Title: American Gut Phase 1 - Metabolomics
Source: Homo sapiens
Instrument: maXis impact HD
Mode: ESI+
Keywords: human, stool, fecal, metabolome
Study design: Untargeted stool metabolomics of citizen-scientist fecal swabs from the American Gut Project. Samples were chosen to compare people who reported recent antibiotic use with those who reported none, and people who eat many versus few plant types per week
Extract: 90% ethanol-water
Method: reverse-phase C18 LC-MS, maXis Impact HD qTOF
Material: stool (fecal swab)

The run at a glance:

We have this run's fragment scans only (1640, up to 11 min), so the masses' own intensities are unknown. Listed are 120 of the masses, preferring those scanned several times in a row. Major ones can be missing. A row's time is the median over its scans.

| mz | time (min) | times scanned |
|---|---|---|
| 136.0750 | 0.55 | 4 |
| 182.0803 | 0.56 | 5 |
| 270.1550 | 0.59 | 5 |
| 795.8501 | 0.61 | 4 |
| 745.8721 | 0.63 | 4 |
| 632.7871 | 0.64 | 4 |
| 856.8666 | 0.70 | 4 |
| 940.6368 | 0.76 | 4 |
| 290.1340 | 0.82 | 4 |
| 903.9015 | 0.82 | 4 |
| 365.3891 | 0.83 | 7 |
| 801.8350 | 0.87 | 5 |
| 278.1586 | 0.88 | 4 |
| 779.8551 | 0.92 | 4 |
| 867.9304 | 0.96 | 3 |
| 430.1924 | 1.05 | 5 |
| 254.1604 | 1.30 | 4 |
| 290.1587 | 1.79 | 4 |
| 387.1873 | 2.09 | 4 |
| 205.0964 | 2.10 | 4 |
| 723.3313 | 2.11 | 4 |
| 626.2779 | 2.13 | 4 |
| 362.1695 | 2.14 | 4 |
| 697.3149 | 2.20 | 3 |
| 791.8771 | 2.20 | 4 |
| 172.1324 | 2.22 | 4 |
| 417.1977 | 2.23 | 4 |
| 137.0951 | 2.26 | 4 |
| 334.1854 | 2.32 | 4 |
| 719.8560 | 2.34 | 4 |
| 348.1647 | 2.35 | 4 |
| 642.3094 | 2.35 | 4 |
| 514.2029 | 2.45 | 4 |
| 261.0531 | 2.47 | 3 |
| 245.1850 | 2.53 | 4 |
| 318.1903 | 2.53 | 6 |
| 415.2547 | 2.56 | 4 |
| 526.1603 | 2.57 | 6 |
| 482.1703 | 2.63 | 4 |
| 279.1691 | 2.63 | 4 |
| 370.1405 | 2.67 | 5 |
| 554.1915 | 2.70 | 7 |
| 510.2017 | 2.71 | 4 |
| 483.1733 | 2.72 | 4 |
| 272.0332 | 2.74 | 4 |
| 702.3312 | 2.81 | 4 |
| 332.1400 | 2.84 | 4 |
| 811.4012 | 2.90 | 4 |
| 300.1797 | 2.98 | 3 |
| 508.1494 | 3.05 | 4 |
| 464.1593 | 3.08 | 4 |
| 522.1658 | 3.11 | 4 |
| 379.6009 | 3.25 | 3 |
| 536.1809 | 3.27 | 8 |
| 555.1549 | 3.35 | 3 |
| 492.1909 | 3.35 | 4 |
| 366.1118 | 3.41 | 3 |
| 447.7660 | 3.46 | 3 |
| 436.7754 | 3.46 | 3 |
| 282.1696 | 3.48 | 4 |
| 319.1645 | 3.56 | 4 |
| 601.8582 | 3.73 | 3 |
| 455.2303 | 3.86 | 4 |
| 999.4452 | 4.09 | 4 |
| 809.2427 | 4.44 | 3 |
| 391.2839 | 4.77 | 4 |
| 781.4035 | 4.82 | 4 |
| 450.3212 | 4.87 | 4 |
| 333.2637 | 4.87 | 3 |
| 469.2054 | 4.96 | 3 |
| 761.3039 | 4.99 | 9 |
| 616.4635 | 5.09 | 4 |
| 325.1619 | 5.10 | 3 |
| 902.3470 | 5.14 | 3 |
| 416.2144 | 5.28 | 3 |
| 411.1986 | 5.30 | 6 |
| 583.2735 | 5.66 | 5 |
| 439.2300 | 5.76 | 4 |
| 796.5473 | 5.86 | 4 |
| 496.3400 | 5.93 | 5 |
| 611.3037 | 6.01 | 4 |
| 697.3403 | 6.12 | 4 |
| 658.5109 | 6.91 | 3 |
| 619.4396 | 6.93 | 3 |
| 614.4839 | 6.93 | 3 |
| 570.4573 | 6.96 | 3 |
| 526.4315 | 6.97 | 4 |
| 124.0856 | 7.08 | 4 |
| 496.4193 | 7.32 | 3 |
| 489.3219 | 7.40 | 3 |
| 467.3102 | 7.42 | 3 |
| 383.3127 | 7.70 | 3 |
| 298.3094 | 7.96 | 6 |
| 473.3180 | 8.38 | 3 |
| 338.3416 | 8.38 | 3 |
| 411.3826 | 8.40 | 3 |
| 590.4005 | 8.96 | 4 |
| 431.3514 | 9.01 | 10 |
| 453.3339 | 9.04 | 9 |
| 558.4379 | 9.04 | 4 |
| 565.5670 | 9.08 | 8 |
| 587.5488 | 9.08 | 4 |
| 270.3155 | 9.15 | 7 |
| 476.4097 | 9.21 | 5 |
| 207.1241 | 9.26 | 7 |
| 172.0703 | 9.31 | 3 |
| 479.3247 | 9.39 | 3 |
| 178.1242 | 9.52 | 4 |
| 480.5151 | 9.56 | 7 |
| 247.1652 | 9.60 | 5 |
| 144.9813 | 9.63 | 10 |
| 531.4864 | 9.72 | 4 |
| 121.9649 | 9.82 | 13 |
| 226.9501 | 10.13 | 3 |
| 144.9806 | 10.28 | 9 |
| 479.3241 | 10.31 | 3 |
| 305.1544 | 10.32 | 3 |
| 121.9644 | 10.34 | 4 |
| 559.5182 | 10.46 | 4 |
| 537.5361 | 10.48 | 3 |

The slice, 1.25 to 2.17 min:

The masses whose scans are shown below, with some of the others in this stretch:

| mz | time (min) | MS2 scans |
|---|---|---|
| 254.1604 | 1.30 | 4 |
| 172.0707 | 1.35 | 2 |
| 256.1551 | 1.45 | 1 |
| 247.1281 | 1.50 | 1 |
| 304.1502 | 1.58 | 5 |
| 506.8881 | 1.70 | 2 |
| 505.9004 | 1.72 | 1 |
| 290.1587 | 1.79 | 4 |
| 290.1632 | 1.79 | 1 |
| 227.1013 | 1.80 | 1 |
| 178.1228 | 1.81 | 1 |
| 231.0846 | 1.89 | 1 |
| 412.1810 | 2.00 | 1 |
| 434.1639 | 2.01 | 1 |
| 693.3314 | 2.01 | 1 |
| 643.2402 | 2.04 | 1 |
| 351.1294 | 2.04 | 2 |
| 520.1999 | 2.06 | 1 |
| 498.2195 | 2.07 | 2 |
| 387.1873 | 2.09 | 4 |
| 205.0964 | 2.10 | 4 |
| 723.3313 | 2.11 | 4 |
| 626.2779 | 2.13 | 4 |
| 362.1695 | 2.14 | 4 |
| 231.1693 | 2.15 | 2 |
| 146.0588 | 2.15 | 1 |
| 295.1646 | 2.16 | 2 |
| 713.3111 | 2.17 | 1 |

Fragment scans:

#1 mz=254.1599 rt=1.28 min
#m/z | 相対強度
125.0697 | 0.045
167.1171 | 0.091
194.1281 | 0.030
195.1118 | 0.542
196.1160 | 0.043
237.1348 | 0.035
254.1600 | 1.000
[M+H]+ of C11H19N5O2; a weak lead is Verpacamide A, NC(N)=NCCCC1NC(=O)C2CCCN2C1=O or something close to it.

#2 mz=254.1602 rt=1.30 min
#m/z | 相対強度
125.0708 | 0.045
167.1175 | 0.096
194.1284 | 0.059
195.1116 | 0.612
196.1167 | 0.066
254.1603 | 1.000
[M+H]+ of C11H19N5O2; a weak lead is Verpacamide A, NC(N)=NCCCC1NC(=O)C2CCCN2C1=O or something close to it.

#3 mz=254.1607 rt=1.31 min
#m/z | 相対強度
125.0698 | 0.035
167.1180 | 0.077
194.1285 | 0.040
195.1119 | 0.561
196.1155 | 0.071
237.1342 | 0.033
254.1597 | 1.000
Peaks explained: 195.1119 C10H15N2O2+, 194.1285 C10H16N3O+, 167.1180 C9H15N2O+, 125.0698 C6H9N2O+. [M+H]+ of C11H19N5O2; a weak lead is Verpacamide A, NC(N)=NCCCC1NC(=O)C2CCCN2C1=O or something close to it.

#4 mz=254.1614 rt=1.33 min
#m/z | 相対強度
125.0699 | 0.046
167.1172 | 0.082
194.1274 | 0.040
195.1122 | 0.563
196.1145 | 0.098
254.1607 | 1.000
Fragments: 195.1122 C10H15N2O2+, 194.1274 C10H16N3O+, 167.1172 C9H15N2O+, 125.0699 C6H9N2O+. [M+H]+ of C11H19N5O2; a weak lead is Verpacamide A, NC(N)=NCCCC1NC(=O)C2CCCN2C1=O or something close to it.

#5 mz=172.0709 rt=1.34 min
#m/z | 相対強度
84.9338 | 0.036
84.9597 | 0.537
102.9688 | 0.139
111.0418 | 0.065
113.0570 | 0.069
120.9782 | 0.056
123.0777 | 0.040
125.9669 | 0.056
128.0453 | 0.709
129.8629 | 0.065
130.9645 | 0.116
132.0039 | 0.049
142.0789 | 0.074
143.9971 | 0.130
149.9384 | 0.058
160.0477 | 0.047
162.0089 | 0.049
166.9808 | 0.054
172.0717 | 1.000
Best structure, with high confidence: Metronidazole, Cc1ncc([N+](=O)[O-])n1CCO (C6H9N3O3, [M+H]+).

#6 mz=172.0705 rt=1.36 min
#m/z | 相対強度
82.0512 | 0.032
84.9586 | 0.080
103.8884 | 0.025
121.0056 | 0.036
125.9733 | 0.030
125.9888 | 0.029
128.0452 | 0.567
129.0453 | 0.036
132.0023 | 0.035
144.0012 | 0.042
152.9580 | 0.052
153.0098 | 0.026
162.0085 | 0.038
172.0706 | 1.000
Best structure, with high confidence: Metronidazole, Cc1ncc([N+](=O)[O-])n1CCO (C6H9N3O3, [M+H]+). A better scan would help confirm this.
Ranked candidates for C6H9N3O3 [M+H]+: Metronidazole, Cc1ncc([N+](=O)[O-])n1CCO, p=91% | other, p=9%

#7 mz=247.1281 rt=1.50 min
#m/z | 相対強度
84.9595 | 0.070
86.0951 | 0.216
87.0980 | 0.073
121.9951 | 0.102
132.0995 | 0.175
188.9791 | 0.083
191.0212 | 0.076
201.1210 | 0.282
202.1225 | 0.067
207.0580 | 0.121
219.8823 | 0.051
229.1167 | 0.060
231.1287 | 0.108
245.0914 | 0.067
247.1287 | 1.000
Losses from the precursor: H2O to 229.1167. Tentative composition C10H19N2O5+. A better scan would help confirm this.

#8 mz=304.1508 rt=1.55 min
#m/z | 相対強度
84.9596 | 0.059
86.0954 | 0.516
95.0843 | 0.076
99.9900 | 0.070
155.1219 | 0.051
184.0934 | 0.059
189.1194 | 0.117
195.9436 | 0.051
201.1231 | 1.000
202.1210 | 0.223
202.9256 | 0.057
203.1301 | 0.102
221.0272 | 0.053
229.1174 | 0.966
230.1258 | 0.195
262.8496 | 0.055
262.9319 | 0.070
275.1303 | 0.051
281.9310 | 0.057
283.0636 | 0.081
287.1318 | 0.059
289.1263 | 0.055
Losses from the precursor: C2H5NO2 to 229.1174. Fragments: 229.1174 C10H17N2O4+, 201.1231 C9H17N2O3+. C12H22N3O6+; most likely C12H21N3O6 as [M+H]+. No structure assigned.
Ranked candidates for C12H21N3O6 [M+H]+: Asp-Ile-Gly, CCC(C)C(NC(=O)C(N)CC(=O)O)C(=O)NCC(=O)O, p=13% | Asp-Leu-Gly, CC(C)CC(NC(=O)C(N)CC(=O)O)C(=O)NCC(=O)O, p=10% | gamma-Glu-Val-Gly, CC(C)C(NC(=O)CCC(N)C(=O)O)C(=O)NCC(=O)O, p=7% | other, p=70%

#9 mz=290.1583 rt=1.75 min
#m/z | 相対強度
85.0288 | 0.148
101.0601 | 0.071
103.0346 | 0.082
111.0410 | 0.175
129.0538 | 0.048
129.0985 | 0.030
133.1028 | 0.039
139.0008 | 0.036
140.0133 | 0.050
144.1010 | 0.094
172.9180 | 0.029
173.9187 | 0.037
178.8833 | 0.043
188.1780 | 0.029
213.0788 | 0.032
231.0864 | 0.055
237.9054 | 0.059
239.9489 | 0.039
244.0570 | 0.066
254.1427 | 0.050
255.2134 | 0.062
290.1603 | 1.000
Peaks explained: 231.0864 C10H15O6+, 144.1010 C7H14NO2+, 129.0538 C6H9O3+, 101.0601 C5H9O2+, 85.0288 C4H5O2+. [M+H]+ of CAR 6:1;O2, C13H23NO6 (rule-based lipid annotation). Only the carbons, unsaturation and extra oxygens of the chain are known.

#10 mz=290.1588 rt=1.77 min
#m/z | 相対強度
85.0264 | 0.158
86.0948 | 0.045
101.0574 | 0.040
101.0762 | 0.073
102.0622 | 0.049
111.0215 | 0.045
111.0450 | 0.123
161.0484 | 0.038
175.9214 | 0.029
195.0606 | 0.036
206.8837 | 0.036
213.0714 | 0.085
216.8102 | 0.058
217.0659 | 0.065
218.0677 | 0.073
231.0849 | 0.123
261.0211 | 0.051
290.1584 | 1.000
Losses from the precursor: C3H9N to 231.0849. Tentative composition C13H24NO6+. This spectrum alone may not be enough to confirm it.

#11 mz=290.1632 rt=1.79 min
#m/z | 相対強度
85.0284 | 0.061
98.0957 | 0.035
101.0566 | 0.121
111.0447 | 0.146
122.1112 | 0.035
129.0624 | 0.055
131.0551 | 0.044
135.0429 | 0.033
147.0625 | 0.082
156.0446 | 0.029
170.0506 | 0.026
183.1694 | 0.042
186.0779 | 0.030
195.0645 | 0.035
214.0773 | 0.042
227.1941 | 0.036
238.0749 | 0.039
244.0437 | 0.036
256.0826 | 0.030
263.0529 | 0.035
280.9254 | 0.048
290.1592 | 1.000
By mass alone: 111.0447 C6H7O2+, 98.0957 C6H12N+, 85.0284 C4H5O2+. Formula: undetermined. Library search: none.

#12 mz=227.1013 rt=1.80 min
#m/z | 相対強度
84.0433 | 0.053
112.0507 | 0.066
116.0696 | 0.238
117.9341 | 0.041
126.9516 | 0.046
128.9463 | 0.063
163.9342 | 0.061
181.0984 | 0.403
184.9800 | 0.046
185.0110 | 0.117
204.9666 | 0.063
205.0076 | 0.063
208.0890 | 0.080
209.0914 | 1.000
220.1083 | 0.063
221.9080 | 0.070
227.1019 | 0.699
Losses from the precursor: H2O to 209.0914. C10H15N2O4+; most likely C10H14N2O4 as [M+H]+. No structure assigned. Likely class: Carboxylic acids and derivatives. A better scan would help confirm this.
Ranked candidates for C10H14N2O4 [M+H]+: PyroGlu-Pro, O=C1CCC(C(=O)N2CCCC2C(=O)O)N1, p=48% | CC1=NC(C(=O)N2CCCC2C(=O)O)CO1, p=4% | Cyclo(Pro-Glu), O=C(O)CCC1NC(=O)C2CCCN2C1=O, p=3% | other, p=45%

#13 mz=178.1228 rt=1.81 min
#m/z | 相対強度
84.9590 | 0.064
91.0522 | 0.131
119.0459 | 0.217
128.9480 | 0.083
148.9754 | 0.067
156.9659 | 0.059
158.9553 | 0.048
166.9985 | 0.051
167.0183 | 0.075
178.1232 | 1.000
Tentative composition C11H16NO+.

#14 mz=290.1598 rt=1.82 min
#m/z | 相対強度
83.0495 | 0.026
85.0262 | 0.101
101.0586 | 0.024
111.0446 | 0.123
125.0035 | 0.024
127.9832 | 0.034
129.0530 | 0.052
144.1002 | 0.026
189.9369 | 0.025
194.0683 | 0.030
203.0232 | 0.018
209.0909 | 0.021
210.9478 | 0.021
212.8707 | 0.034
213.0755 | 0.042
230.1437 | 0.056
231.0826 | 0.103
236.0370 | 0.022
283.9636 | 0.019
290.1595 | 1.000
By mass alone: 111.0446 C6H7O2+, 83.0495 C5H7O+. Formula: undetermined. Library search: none.

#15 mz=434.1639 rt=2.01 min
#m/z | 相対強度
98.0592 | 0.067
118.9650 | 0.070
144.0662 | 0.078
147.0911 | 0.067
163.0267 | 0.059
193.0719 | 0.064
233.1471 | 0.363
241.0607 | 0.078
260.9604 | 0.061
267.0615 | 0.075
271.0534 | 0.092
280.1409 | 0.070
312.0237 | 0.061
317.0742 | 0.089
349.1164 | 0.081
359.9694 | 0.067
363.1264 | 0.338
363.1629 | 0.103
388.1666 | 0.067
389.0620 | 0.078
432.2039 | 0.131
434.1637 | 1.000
By mass alone: 147.0911 C9H11N2+, 144.0662 C6H10NO3+. Formula: undetermined. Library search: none.

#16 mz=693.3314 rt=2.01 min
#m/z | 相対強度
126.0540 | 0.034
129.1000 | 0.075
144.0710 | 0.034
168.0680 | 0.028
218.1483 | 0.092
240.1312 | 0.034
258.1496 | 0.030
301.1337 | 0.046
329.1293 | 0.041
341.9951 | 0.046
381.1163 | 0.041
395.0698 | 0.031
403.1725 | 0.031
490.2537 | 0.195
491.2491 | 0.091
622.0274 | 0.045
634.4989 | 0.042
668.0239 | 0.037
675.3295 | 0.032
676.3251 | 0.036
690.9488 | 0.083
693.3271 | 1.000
Losses from the precursor: C8H13NO5 to 490.2537. Formula: undetermined. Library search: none.

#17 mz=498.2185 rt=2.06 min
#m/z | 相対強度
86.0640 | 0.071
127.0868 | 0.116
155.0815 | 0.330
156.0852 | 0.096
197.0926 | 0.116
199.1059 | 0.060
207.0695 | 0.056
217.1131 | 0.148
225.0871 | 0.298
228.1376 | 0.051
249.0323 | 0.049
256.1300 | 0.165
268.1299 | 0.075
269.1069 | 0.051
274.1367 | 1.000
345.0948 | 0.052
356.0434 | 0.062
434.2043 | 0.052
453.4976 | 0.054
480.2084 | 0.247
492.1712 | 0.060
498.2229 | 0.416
Losses from the precursor: H2O to 480.2084. By mass alone: 127.0868 C6H11N2O+. Formula: undetermined. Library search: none.

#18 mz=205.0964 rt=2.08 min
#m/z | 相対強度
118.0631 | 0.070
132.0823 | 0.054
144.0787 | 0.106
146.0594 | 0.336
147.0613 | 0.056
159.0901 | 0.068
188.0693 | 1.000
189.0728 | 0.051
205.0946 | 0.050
Tryptophan, C11H12N2O2, [M+H]+, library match (level 2). SMILES NC(Cc1c[nH]c2ccccc12)C(=O)O The spectrum does not separate it from O=C(O)CNCc1c[nH]c2ccccc12.

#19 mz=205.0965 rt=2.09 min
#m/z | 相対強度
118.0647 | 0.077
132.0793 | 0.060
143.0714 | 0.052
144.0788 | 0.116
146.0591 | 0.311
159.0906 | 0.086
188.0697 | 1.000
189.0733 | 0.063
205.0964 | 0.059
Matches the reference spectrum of Tryptophan. Formula C11H12N2O2, ion [M+H]+, structure NC(Cc1c[nH]c2ccccc12)C(=O)O. Alternative with the same formula: O=C(O)CNCc1c[nH]c2ccccc12.

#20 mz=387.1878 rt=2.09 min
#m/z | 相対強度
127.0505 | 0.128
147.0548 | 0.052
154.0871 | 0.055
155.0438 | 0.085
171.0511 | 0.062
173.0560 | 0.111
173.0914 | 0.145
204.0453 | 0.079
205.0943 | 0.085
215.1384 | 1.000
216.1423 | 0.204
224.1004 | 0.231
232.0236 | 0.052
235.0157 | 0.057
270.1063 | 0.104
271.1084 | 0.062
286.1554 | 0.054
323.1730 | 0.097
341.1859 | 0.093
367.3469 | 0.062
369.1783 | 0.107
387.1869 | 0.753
Losses from the precursor: H2O to 369.1783. By mass alone: 173.0914 C7H13N2O3+. Formula: undetermined. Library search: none.

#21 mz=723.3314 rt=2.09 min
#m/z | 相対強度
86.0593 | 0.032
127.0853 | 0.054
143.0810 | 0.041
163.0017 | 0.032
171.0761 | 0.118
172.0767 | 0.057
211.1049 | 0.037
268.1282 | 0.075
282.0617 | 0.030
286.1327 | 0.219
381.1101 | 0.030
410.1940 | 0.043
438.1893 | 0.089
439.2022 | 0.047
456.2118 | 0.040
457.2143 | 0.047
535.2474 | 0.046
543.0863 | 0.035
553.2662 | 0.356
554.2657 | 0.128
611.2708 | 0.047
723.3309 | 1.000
By mass alone: 143.0810 C6H11N2O2+, 86.0593 C4H8NO+. Formula: undetermined. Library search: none.

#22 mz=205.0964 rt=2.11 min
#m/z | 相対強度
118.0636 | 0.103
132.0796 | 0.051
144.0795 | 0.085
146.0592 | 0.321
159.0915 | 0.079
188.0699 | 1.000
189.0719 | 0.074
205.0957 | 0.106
Tryptophan, C11H12N2O2, [M+H]+, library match (level 2). SMILES NC(Cc1c[nH]c2ccccc12)C(=O)O Could also be O=C(O)CNCc1c[nH]c2ccccc12.

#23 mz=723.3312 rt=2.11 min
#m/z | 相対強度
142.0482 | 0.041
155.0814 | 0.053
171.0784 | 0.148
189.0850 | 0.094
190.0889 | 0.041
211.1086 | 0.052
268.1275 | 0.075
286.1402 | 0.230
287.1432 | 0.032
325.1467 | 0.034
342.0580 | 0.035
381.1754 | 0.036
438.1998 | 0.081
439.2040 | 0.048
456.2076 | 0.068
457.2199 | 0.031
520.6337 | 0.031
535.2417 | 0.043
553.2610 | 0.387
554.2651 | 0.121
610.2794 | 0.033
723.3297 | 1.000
Fragment formulas: 610.2794 C26H40N7O10+, 211.1086 C10H15N2O3+, 155.0814 C7H11N2O2+. Tentative composition C31H47N8O12+.
Ranked candidates for C31H46N8O12 [M+H]+: O=C(O)CNC(=O)C1CC(O)CN1C(=O)C1CCCN1C(=O)CNC(=O)C1CC(O)CN1C(=O)C1CCCN1C(=O)CNC(=O)C1CC(O)CN1 (in silico), p=11% | other, p=89%

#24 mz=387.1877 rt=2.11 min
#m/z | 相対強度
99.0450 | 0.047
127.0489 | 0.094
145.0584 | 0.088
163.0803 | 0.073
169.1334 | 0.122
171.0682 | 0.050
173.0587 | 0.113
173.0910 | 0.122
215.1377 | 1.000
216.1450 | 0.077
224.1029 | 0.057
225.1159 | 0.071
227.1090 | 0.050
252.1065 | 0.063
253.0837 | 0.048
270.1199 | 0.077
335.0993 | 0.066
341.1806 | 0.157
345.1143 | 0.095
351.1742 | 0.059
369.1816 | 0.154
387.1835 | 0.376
Losses from the precursor: CH2O2 to 341.1806. Assigned ions: 341.1806 C15H25N4O5+, 215.1377 C10H19N2O3+, 173.0910 C7H13N2O3+, 169.1334 C9H17N2O+. Tentative composition C16H27N4O7+.
Ranked candidates for C16H26N4O7 [M+H]+: CC(C)C(NC(=O)C1CCCN1C(=O)C(CC(=O)O)NC(=O)CN)C(=O)O (in silico), p=6% | CC(C)C(NC(=O)C1CCCN1C(=O)CNC(=O)C(N)CC(=O)O)C(=O)O (in silico), p=3% | CCCC(NC(=O)C1CCCN1C(=O)C(CC(=O)O)NC(=O)CN)C(=O)O (in silico), p=3% | other, p=88%

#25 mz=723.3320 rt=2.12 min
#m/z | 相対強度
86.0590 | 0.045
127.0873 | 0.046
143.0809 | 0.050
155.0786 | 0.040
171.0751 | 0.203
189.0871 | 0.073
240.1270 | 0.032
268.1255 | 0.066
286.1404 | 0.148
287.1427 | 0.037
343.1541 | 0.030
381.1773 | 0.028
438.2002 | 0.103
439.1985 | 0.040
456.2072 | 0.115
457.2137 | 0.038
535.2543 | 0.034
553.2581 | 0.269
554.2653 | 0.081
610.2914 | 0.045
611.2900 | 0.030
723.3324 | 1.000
Tentative composition C31H47N8O12+.
Ranked candidates for C31H46N8O12 [M+H]+: O=C(O)CNC(=O)C1CC(O)CN1C(=O)C1CCCN1C(=O)CNC(=O)C1CC(O)CN1C(=O)C1CCCN1C(=O)CNC(=O)C1CC(O)CN1 (in silico), p=11% | other, p=89%

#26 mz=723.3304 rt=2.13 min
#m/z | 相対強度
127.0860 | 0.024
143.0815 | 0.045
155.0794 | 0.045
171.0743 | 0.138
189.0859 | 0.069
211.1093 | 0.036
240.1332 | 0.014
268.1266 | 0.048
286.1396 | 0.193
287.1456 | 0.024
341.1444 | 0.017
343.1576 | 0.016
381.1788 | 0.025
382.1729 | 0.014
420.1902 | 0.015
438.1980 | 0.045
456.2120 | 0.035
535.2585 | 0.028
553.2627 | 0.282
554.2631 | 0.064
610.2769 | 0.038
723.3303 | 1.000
Fragments: 456.2120 C24H30N3O6+, 189.0859 C7H13N2O4+, 143.0815 C6H11N2O2+, 127.0860 C6H11N2O+. Tentative composition C31H47N8O12+.
Ranked candidates for C31H46N8O12 [M+H]+: O=C(O)CNC(=O)C1CC(O)CN1C(=O)C1CCCN1C(=O)CNC(=O)C1CC(O)CN1C(=O)C1CCCN1C(=O)CNC(=O)C1CC(O)CN1 (in silico), p=11% | other, p=89%

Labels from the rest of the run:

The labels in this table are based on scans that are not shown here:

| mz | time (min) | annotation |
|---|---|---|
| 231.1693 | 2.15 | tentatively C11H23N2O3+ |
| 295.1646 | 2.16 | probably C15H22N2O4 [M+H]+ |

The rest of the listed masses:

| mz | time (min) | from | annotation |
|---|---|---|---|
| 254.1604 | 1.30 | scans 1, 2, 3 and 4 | tentatively Verpacamide A or an isomer, C11H19N5O2 [M+H]+ |
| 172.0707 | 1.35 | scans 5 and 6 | likely Metronidazole, C6H9N3O3 [M+H]+ |
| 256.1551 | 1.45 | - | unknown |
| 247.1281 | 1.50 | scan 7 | tentatively C10H19N2O5+ |
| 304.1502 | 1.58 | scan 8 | probably C12H21N3O6 [M+H]+ |
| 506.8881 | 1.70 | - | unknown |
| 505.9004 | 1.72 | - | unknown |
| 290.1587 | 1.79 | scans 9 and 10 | CAR 6:1;O2, C13H23NO6 [M+H]+ |
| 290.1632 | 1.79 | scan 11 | unknown |
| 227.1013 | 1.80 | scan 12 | probably C10H14N2O4 [M+H]+ |
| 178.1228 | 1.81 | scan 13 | tentatively C11H16NO+ |
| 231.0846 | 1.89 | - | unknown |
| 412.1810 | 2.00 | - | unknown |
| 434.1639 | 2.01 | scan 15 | unknown |
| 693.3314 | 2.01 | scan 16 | unknown |
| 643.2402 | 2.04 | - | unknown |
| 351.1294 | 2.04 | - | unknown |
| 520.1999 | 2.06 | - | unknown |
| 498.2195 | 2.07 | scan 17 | unknown |
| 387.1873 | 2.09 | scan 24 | tentatively C16H27N4O7+ |
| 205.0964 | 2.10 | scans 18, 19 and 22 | putatively Tryptophan or an isomer, C11H12N2O2 [M+H]+ |
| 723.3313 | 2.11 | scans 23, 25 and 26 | tentatively C31H47N8O12+ |
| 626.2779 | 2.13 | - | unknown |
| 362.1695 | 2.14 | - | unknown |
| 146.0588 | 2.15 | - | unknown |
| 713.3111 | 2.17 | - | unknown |